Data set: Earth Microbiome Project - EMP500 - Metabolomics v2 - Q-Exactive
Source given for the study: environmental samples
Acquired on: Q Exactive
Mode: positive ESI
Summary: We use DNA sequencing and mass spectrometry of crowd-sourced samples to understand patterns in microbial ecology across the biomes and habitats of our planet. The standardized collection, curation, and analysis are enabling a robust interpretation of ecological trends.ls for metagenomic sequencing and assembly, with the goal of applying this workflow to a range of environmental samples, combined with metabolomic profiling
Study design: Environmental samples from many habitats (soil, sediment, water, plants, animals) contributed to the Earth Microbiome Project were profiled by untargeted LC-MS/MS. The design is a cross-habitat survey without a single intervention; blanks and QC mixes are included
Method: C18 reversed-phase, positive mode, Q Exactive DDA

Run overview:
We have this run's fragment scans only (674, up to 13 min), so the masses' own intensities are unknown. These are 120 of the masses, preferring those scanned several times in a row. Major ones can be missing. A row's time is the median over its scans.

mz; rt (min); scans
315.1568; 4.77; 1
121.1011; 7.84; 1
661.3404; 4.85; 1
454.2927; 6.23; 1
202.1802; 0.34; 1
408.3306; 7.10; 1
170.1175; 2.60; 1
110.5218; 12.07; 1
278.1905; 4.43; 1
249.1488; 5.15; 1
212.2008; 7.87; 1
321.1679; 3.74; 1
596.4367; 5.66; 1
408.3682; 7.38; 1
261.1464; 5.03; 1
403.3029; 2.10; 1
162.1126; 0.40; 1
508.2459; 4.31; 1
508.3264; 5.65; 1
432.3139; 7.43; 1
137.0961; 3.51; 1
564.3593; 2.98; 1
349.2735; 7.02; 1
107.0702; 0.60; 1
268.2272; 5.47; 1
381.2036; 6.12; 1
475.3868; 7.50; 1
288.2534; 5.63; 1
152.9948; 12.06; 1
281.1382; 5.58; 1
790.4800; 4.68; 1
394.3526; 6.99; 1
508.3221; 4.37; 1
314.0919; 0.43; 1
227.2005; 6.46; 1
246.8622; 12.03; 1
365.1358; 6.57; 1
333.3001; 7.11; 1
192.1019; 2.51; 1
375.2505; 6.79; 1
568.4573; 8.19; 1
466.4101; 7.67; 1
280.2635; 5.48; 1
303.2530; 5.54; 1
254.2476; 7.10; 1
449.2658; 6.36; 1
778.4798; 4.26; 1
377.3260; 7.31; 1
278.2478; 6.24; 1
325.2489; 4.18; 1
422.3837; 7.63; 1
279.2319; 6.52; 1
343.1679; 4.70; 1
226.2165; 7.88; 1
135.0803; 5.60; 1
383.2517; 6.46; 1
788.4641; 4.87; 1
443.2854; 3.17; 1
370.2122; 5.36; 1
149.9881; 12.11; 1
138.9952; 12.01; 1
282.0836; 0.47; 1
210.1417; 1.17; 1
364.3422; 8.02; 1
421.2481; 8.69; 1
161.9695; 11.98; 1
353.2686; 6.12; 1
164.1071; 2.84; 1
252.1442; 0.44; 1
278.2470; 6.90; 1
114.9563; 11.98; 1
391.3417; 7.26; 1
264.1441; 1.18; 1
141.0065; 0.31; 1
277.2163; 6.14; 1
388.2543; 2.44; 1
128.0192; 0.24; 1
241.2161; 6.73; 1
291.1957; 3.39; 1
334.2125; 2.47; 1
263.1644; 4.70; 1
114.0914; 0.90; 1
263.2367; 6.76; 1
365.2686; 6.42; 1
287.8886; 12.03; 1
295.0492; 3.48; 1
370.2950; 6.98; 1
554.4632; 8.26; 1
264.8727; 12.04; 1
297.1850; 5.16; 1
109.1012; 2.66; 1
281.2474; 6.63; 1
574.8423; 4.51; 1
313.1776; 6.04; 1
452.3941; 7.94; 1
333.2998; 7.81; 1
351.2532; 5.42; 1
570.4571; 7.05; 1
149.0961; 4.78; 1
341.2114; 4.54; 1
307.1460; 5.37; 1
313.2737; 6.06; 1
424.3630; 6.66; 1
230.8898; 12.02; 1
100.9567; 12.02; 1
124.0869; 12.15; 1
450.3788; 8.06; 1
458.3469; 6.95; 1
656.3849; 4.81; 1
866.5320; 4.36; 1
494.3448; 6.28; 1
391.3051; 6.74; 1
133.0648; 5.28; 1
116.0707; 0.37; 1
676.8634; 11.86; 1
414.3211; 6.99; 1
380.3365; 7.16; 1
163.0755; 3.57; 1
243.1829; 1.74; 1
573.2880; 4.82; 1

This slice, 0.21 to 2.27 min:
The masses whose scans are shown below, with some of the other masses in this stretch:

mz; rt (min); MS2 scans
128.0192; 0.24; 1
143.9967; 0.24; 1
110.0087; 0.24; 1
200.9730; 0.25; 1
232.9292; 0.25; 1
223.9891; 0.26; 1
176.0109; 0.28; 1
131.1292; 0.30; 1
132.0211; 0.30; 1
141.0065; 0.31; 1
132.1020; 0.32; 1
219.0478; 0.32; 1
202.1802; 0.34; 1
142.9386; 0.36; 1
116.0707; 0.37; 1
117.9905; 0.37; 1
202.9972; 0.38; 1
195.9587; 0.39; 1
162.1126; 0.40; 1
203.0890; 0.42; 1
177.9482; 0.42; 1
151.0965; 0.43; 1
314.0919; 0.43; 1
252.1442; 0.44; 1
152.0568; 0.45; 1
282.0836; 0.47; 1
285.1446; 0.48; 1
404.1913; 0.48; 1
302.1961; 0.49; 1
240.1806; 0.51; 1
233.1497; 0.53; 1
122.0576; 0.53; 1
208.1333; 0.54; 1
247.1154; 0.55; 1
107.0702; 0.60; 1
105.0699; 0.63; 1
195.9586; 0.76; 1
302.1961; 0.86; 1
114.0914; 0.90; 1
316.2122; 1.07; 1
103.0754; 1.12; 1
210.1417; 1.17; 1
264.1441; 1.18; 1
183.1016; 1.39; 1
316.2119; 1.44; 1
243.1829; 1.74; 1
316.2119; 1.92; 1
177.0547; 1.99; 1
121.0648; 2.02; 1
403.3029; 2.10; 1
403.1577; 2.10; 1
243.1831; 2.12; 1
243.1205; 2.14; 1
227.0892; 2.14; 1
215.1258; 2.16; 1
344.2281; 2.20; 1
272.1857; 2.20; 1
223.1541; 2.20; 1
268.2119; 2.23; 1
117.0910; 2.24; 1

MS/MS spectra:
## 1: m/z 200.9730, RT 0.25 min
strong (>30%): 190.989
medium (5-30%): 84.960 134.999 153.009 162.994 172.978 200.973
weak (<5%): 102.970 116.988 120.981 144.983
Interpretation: Probably not a sample metabolite as such: calcium adduct ion, CaC8H3NO3+.

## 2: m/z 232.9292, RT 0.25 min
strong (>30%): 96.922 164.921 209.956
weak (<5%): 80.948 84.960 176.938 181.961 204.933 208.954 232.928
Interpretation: Likely inorganic or metal-containing ion.

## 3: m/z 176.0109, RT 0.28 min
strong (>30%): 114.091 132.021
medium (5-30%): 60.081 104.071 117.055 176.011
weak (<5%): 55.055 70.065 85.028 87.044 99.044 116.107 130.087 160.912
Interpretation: Composition C7H7KNO2+; not identified further. This ion alone may not settle the call.

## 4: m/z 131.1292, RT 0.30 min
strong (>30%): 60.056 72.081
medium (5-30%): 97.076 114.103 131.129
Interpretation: Agmatine, N=C(N)NCCCCN; C5H14N4, [M+H]+. No standard was run. Class: Organonitrogen compounds.
Possible structures for C5H14N4 [M+H]+ (probability):
Agmatine, N=C(N)NCCCCN 0.95
none of these 0.05
Annotated peaks:
m/z 131.129 precursor
m/z 114.103 C5H12N3+ (NH3 lost)
m/z 72.081 C4H10N+ (CH5N3 lost)

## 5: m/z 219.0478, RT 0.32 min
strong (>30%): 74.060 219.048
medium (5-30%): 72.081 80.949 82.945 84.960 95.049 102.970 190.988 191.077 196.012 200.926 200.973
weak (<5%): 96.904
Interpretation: Small ions: 95.049 C6H7O+.

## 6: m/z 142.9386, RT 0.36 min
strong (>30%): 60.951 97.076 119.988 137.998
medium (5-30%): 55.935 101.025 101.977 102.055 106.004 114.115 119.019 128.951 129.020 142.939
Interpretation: Unassigned.

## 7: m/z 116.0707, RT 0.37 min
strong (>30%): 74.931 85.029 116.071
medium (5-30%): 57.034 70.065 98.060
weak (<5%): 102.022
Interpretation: C5H10NO2+; most likely C5H9NO2 as [M+H]+. No structure assigned.
Annotated peaks:
m/z 116.071 precursor
m/z 98.060 C5H8NO+ (H2O lost)
m/z 85.029 C4H5O2+ (CH5N lost)
m/z 70.065 C4H8N+ (CH2O2 lost)
m/z 57.034 C3H5O+ (C2H5NO lost)

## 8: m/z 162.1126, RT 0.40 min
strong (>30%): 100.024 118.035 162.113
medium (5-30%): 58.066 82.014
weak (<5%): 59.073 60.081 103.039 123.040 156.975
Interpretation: Composition C7H16NO3+; not identified further. A better scan would help confirm this. Some main peaks are unassigned, so the spectrum may be mixed.

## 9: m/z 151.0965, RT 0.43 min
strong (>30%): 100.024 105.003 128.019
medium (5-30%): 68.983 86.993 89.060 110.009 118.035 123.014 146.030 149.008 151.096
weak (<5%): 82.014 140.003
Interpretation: C6H15O4+; most likely C6H14O4 as [M+H]+. No structure assigned. Some main peaks are unassigned, so the spectrum may be mixed.

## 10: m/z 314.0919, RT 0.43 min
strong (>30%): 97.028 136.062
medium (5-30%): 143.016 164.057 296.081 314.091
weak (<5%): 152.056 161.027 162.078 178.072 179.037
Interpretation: [M+H]+ of 5'-Deoxy-5'-(methylsulfinyl)adenosine (C11H15N5O4S); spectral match. CS(=O)CC1OC(n2cnc3c(N)ncnc32)C(O)C1O Regioisomers cannot be ruled out by MS2. Class: Nucleosides, nucleotides, and analogues > 5'-deoxyribonucleosides.
Annotated peaks:
m/z 314.091 precursor
m/z 178.072 C7H8N5O+
m/z 164.057 C6H6N5O+
m/z 162.078 C7H8N5+
m/z 143.016 C6H7O2S+
m/z 136.062 C5H6N5+ protonated adenine
m/z 97.028 C5H5O2+

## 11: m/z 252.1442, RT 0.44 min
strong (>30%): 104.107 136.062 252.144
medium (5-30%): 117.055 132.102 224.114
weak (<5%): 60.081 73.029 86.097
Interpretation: Composition C10H22NO6+; not identified further. This ion alone may not settle the call.
Annotated peaks:
m/z 252.144 precursor
m/z 224.114 C8H18NO6+ (C2H4 lost)
m/z 132.102 C6H14NO2+
m/z 117.055 C5H9O3+
m/z 104.107 C5H14NO+
m/z 73.029 C3H5O2+

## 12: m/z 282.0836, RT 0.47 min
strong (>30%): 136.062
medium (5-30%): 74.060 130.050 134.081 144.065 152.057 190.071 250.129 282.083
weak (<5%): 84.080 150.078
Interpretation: C10H12N5O5+; most likely C10H11N5O5 as [M+H]+. No structure assigned.
Possible structures for C10H11N5O5 [M+H]+ (probability):
9-riburonosyladenine, Nc1ncnc2c1ncn2C1OC(C(=O)O)C(O)C1O 0.39
none of these 0.61
Annotated peaks:
m/z 282.083 precursor
m/z 152.057 C5H6N5O+
m/z 150.078 C6H8N5+
m/z 144.065 C6H10NO3+
m/z 136.062 C5H6N5+
m/z 130.050 C5H8NO3+
m/z 74.060 C3H8NO+

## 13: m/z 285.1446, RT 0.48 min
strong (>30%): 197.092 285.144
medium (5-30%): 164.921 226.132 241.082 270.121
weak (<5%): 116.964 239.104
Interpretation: [M+H]+ of Palythene (C13H20N2O5); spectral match. CC=CNC1=C(OC)C(=NCC(=O)O)CC(O)(CO)C1 Alternative with the same formula: CCC=NC1=C(OC)C(=NCC(=O)O)CC(O)(CO)C1. (Carboxylic acids and derivatives).
Annotated peaks:
m/z 285.144 precursor
m/z 270.121 C12H18N2O5+•
m/z 241.082 C10H13N2O5+ (C3H8 lost)
m/z 239.104 C11H15N2O4+ (C2H6O lost)
m/z 226.132 C11H18N2O3+•
m/z 197.092 C9H13N2O3+ (C4H8O2 lost)

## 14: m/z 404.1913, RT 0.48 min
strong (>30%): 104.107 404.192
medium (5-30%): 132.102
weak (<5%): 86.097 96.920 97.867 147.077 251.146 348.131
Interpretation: Small ions: 132.102 C6H14NO2+, 104.107 C5H14NO+. Commonly read as 104.107 (choline), though other structures fit. Tentative formulas, best first: C18H30NO9+, score 0.67.

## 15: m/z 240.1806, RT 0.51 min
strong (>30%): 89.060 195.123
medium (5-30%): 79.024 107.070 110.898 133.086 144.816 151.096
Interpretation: Likely 3,6,9,12-Tetraoxatetradecan-1-ol, CCOCCOCCOCCOCCO (C10H22O5, [M+NH4]+). Class: Organooxygen compounds.
Possible structures for C10H22O5 [M+NH4]+ (probability):
3,6,9,12-Tetraoxatetradecan-1-ol, CCOCCOCCOCCOCCO 0.72
none of these 0.28
Annotated peaks:
m/z 195.123 C8H19O5+ (C2H7N lost)
m/z 151.096 C6H15O4+ (C4H11NO lost)
m/z 107.070 C4H11O3+
m/z 89.060 C4H9O2+

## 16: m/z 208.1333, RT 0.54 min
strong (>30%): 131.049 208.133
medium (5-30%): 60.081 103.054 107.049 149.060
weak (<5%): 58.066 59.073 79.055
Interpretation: Composition C12H18NO2+; not identified further.
Annotated peaks:
m/z 208.133 precursor
m/z 149.060 C9H9O2+ (C3H9N lost)
m/z 131.049 C9H7O+
m/z 107.049 C7H7O+
m/z 103.054 C8H7+
m/z 79.055 C6H7+
m/z 60.081 C3H10N+
m/z 58.066 C3H8N+

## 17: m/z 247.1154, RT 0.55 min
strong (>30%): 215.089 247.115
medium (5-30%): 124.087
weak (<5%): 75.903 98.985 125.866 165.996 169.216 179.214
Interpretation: Best ion formula, uncertain: C9H20NaO6+. A better scan would help confirm this.
Annotated peaks:
m/z 247.115 precursor
m/z 215.089 C8H16NaO5+ (CH4O lost)

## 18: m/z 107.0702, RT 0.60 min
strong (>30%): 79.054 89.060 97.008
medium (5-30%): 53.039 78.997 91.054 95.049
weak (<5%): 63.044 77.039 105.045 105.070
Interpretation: C4H11O3+; most likely C4H10O3 as [M+H]+. No structure assigned. Some main peaks are unassigned, so the spectrum may be mixed.

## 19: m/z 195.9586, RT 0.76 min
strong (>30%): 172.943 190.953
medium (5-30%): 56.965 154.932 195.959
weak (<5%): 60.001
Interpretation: Likely inorganic or metal-containing ion.

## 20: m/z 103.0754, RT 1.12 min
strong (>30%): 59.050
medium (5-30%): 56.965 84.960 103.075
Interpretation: C5H11O2+; most likely C5H10O2 as [M+H]+. No structure assigned.
Possible structures for C5H10O2 [M+H]+ (probability):
2,4-Dimethyl-1,3-dioxolane, CC1COC(C)O1 0.15
none of these 0.85
Annotated peaks:
m/z 103.075 precursor
m/z 59.050 C3H7O+ (C2H4O lost)

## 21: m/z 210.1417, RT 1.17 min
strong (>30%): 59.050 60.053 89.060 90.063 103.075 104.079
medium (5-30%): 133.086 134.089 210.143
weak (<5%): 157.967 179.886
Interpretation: Likely COCCOCCOCCOCCO (C9H20O5, [M+H]+). Class: Organooxygen compounds. What was isolated is the M+1 isotope of that ion.

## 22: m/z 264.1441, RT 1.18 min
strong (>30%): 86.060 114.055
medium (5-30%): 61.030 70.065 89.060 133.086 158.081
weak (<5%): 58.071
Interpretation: C11H22NO6+; most likely C11H21NO6 as [M+H]+. No structure assigned. Class: Carboxylic acids and derivatives.
Annotated peaks:
m/z 158.081 C7H12NO3+
m/z 133.086 C6H13O3+
m/z 114.055 C5H8NO2+
m/z 89.060 C4H9O2+
m/z 86.060 C4H8NO+
m/z 70.065 C4H8N+

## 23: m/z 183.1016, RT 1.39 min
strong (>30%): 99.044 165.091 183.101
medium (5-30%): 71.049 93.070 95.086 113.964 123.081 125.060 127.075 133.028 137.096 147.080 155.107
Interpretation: Composition C10H15O3+; not identified further.
Annotated peaks:
m/z 183.101 precursor
m/z 165.091 C10H13O2+ (H2O lost)
m/z 155.107 C9H15O2+ (CO lost)
m/z 147.080 C10H11O+ (2 H2O lost)
m/z 137.096 C9H13O+ (CH2O2 lost)
m/z 127.075 C7H11O2+ (C3H4O lost)
m/z 125.060 C7H9O2+ (C3H6O lost)
m/z 123.081 C8H11O+ (C2H4O2 lost)
m/z 99.044 C5H7O2+ (C5H8O lost)
m/z 95.086 C7H11+ (C3H4O3 lost)
m/z 93.070 C7H9+ (C3H6O3 lost)
m/z 71.049 C4H7O+

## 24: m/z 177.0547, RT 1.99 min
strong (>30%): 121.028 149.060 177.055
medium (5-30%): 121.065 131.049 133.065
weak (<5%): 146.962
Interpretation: Composition C10H9O3+; not identified further.
Annotated peaks:
m/z 177.055 precursor
m/z 149.060 C9H9O2+ (CO lost)
m/z 133.065 C9H9O+ (CO2 lost)
m/z 131.049 C9H7O+ (CH2O2 lost)
m/z 121.065 C8H9O+ (C2O2 lost)
m/z 121.028 C7H5O2+ (C3H4O lost)

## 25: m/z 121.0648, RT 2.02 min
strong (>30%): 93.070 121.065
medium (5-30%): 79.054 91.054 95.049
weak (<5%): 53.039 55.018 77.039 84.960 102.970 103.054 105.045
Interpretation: Composition C8H9O+; not identified further.
Annotated peaks:
m/z 121.065 precursor
m/z 103.054 C8H7+ (H2O lost)
m/z 95.049 C6H7O+ (C2H2 lost)
m/z 93.070 C7H9+ (CO lost)
m/z 91.054 C7H7+ (CH2O lost)
m/z 79.054 C6H7+ (C2H2O lost)
m/z 55.018 C3H3O+ (C5H6 lost)
m/z 53.039 C4H5+ (C4H4O lost)

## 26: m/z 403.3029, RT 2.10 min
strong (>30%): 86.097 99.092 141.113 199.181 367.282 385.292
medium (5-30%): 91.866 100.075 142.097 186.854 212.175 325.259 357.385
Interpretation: Neutral losses: H2O to 385.292, 2 H2O to 367.282. Tentative formulas, best first: C18H39N6O4+, score 0.87. If right, neutral C18H38N6O4, [M+H]+. Under C18H39N6O4+: assigned ions: 385.292 C18H37N6O3+, 367.282 C18H35N6O2+, 212.175 C11H22N3O+, 199.181 C11H23N2O+, 142.097 C6H12N3O+, 141.113 C6H13N4+, 100.075 C5H10NO+, 99.092 C5H11N2+, 86.097 C5H12N+.

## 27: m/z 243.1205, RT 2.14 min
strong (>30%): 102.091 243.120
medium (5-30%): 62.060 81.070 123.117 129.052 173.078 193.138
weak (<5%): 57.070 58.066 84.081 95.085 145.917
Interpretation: Small ions: 123.117 C9H15+, 102.091 C5H12NO+, 84.081 C5H10N+, 81.070 C6H9+, 62.060 C2H8NO+.

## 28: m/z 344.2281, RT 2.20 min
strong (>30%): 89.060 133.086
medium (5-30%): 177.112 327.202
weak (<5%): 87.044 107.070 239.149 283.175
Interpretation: heptaethylene glycol, OCCOCCOCCOCCOCCOCCOCCO; C14H30O8, [M+NH4]+. No standard was run. Class: Organooxygen compounds.
Possible structures for C14H30O8 [M+NH4]+ (probability):
heptaethylene glycol, OCCOCCOCCOCCOCCOCCOCCO 0.96
none of these 0.04
Annotated peaks:
m/z 327.202 C14H31O8+ (NH3 lost)
m/z 177.112 C8H17O4+
m/z 133.086 C6H13O3+
m/z 89.060 C4H9O2+

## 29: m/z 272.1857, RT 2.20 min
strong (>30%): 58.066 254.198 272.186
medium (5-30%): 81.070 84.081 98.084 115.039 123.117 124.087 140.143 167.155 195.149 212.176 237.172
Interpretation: C14H26NO4+; most likely C14H25NO4 as [M+H]+. No structure assigned. Class: Fatty Acyls.
Possible structures for C14H25NO4 [M+H]+ (probability):
CC1(C)CC(OC(=O)CCCC(=O)O)CC(C)(C)N1 0.40
COC(=O)CCC(=O)OC1CC(C)(C)NC(C)(C)C1 0.21
CC(CC(=O)OC1CC(C)(C)NC(C)(C)C1)C(=O)O 0.04
none of these 0.35
Annotated peaks:
m/z 272.186 precursor
m/z 140.143 C9H18N+
m/z 123.117 C9H15+
m/z 115.039 C5H7O3+
m/z 84.081 C5H10N+
m/z 81.070 C6H9+
m/z 58.066 C3H8N+

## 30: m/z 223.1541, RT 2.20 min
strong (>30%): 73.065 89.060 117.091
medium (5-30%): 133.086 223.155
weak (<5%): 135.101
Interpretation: Composition C10H23O5+; not identified further. Class: Organooxygen compounds.
Annotated peaks:
m/z 223.155 precursor
m/z 133.086 C6H13O3+ (C4H10O2 lost)
m/z 117.091 C6H13O2+
m/z 89.060 C4H9O2+
m/z 73.065 C4H9O+

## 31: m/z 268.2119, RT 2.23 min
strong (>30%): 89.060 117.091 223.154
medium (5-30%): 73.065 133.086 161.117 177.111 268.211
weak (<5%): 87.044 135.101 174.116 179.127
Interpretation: C12H30NO5+; most likely C12H26O5 as [M+NH4]+. No structure assigned. Class: Organooxygen compounds.
Possible structures for C12H26O5 [M+NH4]+ (probability):
3,6,9,12,15-Pentaoxaheptadecane, CCOCCOCCOCCOCCOCC 0.10
none of these 0.90
Annotated peaks:
m/z 268.211 precursor
m/z 223.154 C10H23O5+ (C2H7N lost)
m/z 133.086 C6H13O3+
m/z 117.091 C6H13O2+
m/z 89.060 C4H9O2+
m/z 73.065 C4H9O+

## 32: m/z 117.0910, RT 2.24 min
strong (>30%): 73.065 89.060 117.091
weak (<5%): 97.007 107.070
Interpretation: Composition C6H13O2+; not identified further. Class: Organooxygen compounds. Possibly formed in the source.
Annotated peaks:
m/z 117.091 precursor
m/z 89.060 C4H9O2+ (C2H4 lost)
m/z 73.065 C4H9O+ (C2H4O lost)

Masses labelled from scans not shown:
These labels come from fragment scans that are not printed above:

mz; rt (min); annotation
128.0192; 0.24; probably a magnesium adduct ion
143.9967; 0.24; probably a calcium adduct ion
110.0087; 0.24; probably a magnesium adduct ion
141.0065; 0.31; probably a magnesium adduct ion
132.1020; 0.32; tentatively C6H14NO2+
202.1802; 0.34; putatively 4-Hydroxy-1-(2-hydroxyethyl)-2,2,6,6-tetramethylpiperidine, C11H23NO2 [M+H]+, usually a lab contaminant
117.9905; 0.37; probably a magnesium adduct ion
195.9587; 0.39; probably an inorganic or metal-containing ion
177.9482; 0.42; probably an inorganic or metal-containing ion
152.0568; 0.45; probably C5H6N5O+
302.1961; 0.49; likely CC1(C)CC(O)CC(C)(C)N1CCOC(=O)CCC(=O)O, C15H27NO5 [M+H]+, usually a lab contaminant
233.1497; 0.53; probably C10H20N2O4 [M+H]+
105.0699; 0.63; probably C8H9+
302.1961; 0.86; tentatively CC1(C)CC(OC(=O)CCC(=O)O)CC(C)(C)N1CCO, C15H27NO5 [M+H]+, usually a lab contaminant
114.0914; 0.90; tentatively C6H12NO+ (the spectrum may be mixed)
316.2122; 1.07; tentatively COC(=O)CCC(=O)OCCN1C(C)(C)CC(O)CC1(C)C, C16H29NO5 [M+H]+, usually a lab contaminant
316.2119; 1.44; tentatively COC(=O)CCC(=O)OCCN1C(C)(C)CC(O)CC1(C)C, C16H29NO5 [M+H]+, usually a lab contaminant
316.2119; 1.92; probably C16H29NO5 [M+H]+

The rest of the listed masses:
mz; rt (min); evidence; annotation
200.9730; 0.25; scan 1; probably a calcium adduct ion
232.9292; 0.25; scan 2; probably an inorganic or metal-containing ion
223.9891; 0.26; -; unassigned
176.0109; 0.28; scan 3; probably C7H7KNO2+
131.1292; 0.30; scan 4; Agmatine, C5H14N4 [M+H]+
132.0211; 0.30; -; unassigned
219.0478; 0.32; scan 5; unassigned
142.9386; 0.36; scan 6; unassigned
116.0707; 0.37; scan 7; probably C5H9NO2 [M+H]+
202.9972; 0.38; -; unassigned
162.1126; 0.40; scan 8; probably C7H16NO3+ (the spectrum may be mixed)
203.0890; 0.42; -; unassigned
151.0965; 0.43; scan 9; probably C6H14O4 [M+H]+ (the spectrum may be mixed)
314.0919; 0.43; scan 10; putatively 5'-Deoxy-5'-(methylsulfinyl)adenosine, C11H15N5O4S [M+H]+
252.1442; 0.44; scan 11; probably C10H22NO6+
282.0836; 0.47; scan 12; probably C10H11N5O5 [M+H]+
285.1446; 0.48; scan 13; putatively Palythene or an isomer, C13H20N2O5 [M+H]+
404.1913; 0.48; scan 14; unassigned
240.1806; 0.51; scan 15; likely 3,6,9,12-Tetraoxatetradecan-1-ol, C10H22O5 [M+NH4]+, usually a lab contaminant
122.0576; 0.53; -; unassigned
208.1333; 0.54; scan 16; C12H18NO2+
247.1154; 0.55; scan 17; tentatively C9H20NaO6+
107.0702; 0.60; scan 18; probably C4H10O3 [M+H]+ (the spectrum may be mixed)
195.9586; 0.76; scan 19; probably an inorganic or metal-containing ion
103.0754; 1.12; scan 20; probably C5H10O2 [M+H]+
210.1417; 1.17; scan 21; perhaps an isotope peak of C9H21O5+
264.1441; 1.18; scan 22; probably C11H21NO6 [M+H]+
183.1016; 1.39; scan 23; C10H15O3+
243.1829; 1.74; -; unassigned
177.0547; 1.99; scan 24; C10H9O3+
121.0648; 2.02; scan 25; C8H9O+
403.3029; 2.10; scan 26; unassigned
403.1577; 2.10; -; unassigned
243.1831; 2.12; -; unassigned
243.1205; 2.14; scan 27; unassigned
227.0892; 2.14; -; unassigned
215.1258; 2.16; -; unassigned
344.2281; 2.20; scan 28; heptaethylene glycol, C14H30O8 [M+NH4]+, usually a lab contaminant
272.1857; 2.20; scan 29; probably C14H25NO4 [M+H]+
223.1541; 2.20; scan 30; C10H23O5+
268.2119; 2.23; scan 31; probably C12H26O5 [M+NH4]+
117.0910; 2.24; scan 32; C6H13O2+